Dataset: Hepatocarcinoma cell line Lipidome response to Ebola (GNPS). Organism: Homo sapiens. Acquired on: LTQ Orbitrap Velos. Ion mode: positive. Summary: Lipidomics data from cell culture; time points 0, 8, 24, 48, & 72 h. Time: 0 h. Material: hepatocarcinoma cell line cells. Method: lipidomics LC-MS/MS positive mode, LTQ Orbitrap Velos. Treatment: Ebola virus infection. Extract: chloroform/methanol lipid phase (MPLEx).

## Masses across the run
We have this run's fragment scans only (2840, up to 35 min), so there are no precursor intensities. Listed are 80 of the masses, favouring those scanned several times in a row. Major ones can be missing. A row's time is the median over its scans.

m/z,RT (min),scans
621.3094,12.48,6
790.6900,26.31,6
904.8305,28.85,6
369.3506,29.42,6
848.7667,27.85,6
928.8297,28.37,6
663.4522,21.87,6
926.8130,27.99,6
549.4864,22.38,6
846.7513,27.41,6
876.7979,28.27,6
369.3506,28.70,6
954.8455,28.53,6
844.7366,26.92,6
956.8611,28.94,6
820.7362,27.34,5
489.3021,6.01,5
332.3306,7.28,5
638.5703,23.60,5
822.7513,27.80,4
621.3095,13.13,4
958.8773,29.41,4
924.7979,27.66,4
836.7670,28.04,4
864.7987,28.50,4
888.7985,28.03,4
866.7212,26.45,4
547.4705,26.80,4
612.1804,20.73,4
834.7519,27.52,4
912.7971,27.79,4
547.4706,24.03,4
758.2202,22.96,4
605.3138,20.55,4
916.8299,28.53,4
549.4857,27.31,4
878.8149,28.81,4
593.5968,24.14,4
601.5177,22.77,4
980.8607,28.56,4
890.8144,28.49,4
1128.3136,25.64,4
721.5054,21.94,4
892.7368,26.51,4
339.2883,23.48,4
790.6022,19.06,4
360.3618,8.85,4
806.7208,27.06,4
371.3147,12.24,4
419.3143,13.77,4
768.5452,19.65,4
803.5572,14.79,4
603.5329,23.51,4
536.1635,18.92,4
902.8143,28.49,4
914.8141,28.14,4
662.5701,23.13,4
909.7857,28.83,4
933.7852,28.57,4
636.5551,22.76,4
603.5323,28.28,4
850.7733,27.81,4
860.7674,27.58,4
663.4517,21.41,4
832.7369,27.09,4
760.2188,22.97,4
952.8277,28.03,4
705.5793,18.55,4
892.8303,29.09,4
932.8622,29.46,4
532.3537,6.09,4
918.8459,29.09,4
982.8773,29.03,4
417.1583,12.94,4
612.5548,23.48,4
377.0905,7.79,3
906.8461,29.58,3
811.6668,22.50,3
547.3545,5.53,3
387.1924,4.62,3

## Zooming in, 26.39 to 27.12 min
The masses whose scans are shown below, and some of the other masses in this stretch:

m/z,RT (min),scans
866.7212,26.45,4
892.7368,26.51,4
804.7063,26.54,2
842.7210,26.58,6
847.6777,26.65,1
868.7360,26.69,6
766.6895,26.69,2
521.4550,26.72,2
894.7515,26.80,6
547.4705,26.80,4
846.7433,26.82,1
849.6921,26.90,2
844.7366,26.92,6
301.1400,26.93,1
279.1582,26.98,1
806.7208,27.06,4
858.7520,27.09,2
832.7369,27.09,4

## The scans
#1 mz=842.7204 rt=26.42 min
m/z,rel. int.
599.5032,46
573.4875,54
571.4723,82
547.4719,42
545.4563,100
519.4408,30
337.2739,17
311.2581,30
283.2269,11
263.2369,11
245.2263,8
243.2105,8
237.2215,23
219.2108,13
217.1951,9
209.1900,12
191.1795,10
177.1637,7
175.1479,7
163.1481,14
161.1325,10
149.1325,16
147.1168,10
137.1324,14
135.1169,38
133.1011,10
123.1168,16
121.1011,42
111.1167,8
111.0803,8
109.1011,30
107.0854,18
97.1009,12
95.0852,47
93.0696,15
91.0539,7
[M+NH4]+ of TG 50:5, C53H92O6 (rule-based lipid annotation).
Peak assignments:
- 91.0539 C7H7+
- 93.0696 C7H9+
- 95.0852 C7H11+
- 97.1009 C7H13+
- 107.0854 C8H11+
- 109.1011 C8H13+
- 111.0803 C7H11O+
- 111.1167 C8H15+
- 121.1011 C9H13+
- 123.1168 C9H15+
- 133.1011 C10H13+
- 135.1169 C10H15+
- 137.1324 C10H17+
- 147.1168 C11H15+
- 149.1325 C11H17+
- 161.1325 C12H17+
- 163.1481 C12H19+
- 175.1479 C13H19+
- 177.1637 C13H21+
- 191.1795 C14H23+
- 209.1900 C14H25O+
- 217.1951 C16H25+
- 219.2108 C16H27+
- 237.2215 C16H29O+
- 243.2105 C18H27+
- 245.2263 C18H29+
- 263.2369 C18H31O+
- 283.2269 C17H31O3+
- 311.2581 C19H35O3+
- 337.2739 C21H37O3+
- 519.4408 C33H59O4+
- 545.4563 C35H61O4+
- 547.4719 C35H63O4+
- 571.4723 C37H63O4+
- 573.4875 C37H65O4+
- 599.5032 C39H67O4+

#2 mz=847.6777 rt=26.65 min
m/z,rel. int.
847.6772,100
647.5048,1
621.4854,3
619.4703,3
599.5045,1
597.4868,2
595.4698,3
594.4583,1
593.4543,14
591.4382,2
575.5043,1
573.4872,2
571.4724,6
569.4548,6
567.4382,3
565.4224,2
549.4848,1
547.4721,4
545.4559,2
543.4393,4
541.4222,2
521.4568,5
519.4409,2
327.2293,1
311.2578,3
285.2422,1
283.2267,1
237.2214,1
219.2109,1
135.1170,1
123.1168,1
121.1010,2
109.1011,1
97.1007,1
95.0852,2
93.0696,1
This mass peaks at the same time as that of scan 1, and together they fit one molecule, C53H92O6, as [M+NH4]+ there and [M+Na]+ here. That would make the ion C53H92NaO6+.
Peak assignments:
- 93.0696 C7H9+
- 95.0852 C7H11+
- 97.1007 C7H13+
- 109.1011 C8H13+
- 121.1010 C9H13+
- 123.1168 C9H15+
- 135.1170 C10H15+
- 219.2109 C16H27+
- 237.2214 C16H29O+
- 283.2267 C17H31O3+
- 285.2422 C17H33O3+
- 311.2578 C19H35O3+
- 327.2293 C20H32NaO2+
- 519.4409 C33H59O4+
- 521.4568 C33H61O4+
- 541.4222 C33H58NaO4+
- 547.4721 C35H63O4+
- 549.4848 C33H66NaO4+
- 571.4724 C37H63O4+
- 575.5043 C37H67O4+
- 591.4382 C37H60NaO4+
- 599.5045 C39H67O4+
- 619.4703 C39H64NaO4+
- 847.6772 C53H92NaO6+ (precursor)

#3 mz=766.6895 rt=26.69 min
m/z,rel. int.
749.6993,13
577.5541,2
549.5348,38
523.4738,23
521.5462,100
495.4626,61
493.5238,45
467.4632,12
Best ion formula, uncertain: C47H92NO6+.

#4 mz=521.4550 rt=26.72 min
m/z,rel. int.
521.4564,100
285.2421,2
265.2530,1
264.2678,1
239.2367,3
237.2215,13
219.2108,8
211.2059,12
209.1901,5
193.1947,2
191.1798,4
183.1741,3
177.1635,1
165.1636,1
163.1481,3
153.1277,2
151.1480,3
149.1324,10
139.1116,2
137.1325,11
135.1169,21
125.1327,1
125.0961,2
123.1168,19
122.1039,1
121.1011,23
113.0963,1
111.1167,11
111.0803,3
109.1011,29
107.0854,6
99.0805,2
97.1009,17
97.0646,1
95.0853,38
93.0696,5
Ion formula C33H61O4+; adduct and structure open. (p = 1.00).
Peak assignments:
- 93.0696 C7H9+
- 95.0853 C7H11+
- 97.1009 C7H13+
- 99.0805 C6H11O+
- 107.0854 C8H11+
- 109.1011 C8H13+
- 111.0803 C7H11O+
- 111.1167 C8H15+
- 121.1011 C9H13+
- 123.1168 C9H15+
- 125.0961 C8H13O+
- 135.1169 C10H15+
- 137.1325 C10H17+
- 139.1116 C9H15O+
- 149.1324 C11H17+
- 151.1480 C11H19+
- 153.1277 C10H17O+
- 163.1481 C12H19+
- 183.1741 C12H23O+
- 191.1798 C14H23+
- 193.1947 C14H25+
- 209.1901 C14H25O+
- 211.2059 C14H27O+
- 219.2108 C16H27+
- 237.2215 C16H29O+
- 239.2367 C16H31O+
- 285.2421 C17H33O3+
- 521.4564 C33H61O4+ (precursor)

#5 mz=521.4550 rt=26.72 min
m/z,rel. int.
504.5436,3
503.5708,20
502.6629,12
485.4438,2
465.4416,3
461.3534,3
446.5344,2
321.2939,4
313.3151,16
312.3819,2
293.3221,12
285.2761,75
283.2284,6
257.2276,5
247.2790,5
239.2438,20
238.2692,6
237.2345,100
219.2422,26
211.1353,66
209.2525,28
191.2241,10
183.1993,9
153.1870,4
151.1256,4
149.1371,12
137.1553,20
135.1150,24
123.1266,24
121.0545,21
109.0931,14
Best ion formula, uncertain: C33H61O4+.

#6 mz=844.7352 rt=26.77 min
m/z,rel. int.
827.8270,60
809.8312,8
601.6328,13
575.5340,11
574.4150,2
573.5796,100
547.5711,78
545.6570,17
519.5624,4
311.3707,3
Best ion formula, uncertain: C53H98NO6+. A better scan would help confirm this.

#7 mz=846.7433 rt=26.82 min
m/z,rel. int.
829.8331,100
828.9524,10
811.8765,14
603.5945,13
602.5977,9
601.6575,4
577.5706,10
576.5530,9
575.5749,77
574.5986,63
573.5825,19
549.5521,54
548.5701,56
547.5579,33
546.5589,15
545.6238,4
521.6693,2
Best ion formula, uncertain: C53H98NO6+. The selected precursor is its M+2 isotope peak.

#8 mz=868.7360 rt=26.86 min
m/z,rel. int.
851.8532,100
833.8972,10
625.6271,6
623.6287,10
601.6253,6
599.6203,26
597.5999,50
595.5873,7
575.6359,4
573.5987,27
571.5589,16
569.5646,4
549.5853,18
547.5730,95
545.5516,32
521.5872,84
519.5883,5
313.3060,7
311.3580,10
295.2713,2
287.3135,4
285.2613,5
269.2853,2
Best ion formula, uncertain: C55H98NO6+.

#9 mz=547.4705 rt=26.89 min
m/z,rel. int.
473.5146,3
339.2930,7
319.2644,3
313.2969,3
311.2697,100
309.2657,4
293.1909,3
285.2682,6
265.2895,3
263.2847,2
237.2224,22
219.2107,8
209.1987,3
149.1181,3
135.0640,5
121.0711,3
Best ion formula, uncertain: C35H63O4+. A better scan would help confirm this. Much of the strong signal is not assigned to this ion.

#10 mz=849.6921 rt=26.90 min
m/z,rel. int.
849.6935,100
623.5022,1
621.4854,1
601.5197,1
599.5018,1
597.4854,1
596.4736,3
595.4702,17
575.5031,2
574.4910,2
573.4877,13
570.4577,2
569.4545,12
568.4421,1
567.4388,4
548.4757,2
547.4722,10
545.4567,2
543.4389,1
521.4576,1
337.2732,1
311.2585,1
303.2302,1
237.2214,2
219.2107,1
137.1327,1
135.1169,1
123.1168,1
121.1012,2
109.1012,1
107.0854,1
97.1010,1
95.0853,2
Best ion formula, uncertain: C53H94NaO6+.
Peak assignments:
- 95.0853 C7H11+
- 109.1012 C8H13+
- 121.1012 C9H13+
- 123.1168 C9H15+
- 135.1169 C10H15+
- 219.2107 C16H27+
- 237.2214 C16H29O+
- 303.2302 C18H32NaO2+
- 311.2585 C19H35O3+
- 521.4576 C33H61O4+
- 545.4567 C35H61O4+
- 547.4722 C35H63O4+
- 573.4877 C37H65O4+
- 601.5197 C39H69O4+
- 621.4854 C39H66NaO4+
- 849.6935 C53H94NaO6+ (precursor)

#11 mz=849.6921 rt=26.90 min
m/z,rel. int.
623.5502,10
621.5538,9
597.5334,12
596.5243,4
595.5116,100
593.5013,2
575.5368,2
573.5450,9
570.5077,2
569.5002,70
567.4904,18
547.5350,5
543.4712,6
Best ion formula, uncertain: C53H94NaO6+. A better scan would help confirm this.

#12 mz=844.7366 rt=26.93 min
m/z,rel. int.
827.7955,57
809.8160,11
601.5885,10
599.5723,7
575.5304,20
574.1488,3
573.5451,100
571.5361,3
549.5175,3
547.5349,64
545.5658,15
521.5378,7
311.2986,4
Ion formula C53H98NO6+; adduct and structure open. A better scan would help confirm this.

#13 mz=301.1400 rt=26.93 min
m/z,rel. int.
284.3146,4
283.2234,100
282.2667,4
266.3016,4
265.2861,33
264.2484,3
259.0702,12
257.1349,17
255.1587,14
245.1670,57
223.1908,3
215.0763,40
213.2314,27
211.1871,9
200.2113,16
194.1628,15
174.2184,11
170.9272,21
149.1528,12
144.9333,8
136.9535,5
Ion formula C16H22NaO4+; adduct and structure open. This ion alone may not settle the call.

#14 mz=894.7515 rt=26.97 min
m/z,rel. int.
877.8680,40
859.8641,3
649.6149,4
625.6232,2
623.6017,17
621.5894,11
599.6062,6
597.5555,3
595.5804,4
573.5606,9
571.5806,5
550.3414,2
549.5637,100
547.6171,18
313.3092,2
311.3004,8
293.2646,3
Ion formula C57H100NO6+; adduct and structure open. A better scan would help confirm this.

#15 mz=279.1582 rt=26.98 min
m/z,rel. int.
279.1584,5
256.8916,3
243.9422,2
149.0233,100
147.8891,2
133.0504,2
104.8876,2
Likely formula C16H22O4 ([M+H]+, ion C16H23O4+). (p = 0.83). Likely class: Benzene and substituted derivatives.
Peak assignments:
- 149.0233 C8H5O3+
- 279.1584 C16H23O4+ (precursor)
Chance of each structure for C16H22O4 [M+H]+:
- Diisobutyl phthalate, CC(C)COC(=O)c1ccccc1C(=O)OCC(C)C 0.29
- Dibutyl phthalate, CCCCOC(=O)c1ccccc1C(=O)OCCCC 0.07
- Octyl hydrogen phthalate, CCCCCCCCOC(=O)c1ccccc1C(=O)O 0.07
- 2-Methyl butyl propyl phthalate, CCCOC(=O)c1ccccc1C(=O)OCC(C)CC 0.03
- none of these 0.54

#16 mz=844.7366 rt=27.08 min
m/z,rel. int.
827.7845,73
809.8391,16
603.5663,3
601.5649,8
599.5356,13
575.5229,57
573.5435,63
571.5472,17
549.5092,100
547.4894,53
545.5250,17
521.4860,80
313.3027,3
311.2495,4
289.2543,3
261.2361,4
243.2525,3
Best ion formula, uncertain: C53H98NO6+.

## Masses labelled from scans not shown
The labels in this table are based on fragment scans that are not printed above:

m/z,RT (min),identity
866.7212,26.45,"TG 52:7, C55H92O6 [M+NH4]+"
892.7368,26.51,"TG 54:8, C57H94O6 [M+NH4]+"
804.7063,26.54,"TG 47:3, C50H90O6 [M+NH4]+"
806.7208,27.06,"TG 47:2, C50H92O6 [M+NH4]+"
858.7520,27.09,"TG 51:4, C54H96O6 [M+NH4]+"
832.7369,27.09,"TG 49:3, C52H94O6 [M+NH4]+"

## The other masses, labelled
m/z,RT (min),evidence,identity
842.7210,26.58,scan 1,"TG 50:5, C53H92O6 [M+NH4]+"
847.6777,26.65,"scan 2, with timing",probably [M+Na]+ of the molecule that gives 842.7210 (TG 50:5)
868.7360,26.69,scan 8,tentatively C55H98NO6+
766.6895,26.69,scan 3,tentatively C47H92NO6+
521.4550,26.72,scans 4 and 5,C33H61O4+
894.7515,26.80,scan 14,probably C57H100NO6+
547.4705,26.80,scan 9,tentatively C35H63O4+ (the spectrum may be mixed)
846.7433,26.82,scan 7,perhaps an isotope peak of C53H98NO6+
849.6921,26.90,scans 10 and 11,tentatively C53H94NaO6+
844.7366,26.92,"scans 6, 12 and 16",tentatively C53H98NO6+
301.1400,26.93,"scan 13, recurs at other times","probably C16H22NaO4+ (perhaps background, or a peak's tail)"
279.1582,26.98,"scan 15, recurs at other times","probably C16H22O4 [M+H]+ (perhaps background, or a peak's tail)"

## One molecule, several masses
- At 26.58 min, 2 masses probably come from one molecule, TG 50:5 (C53H92O6): 842.7210 [M+NH4]+ and 847.6777 [M+Na]+.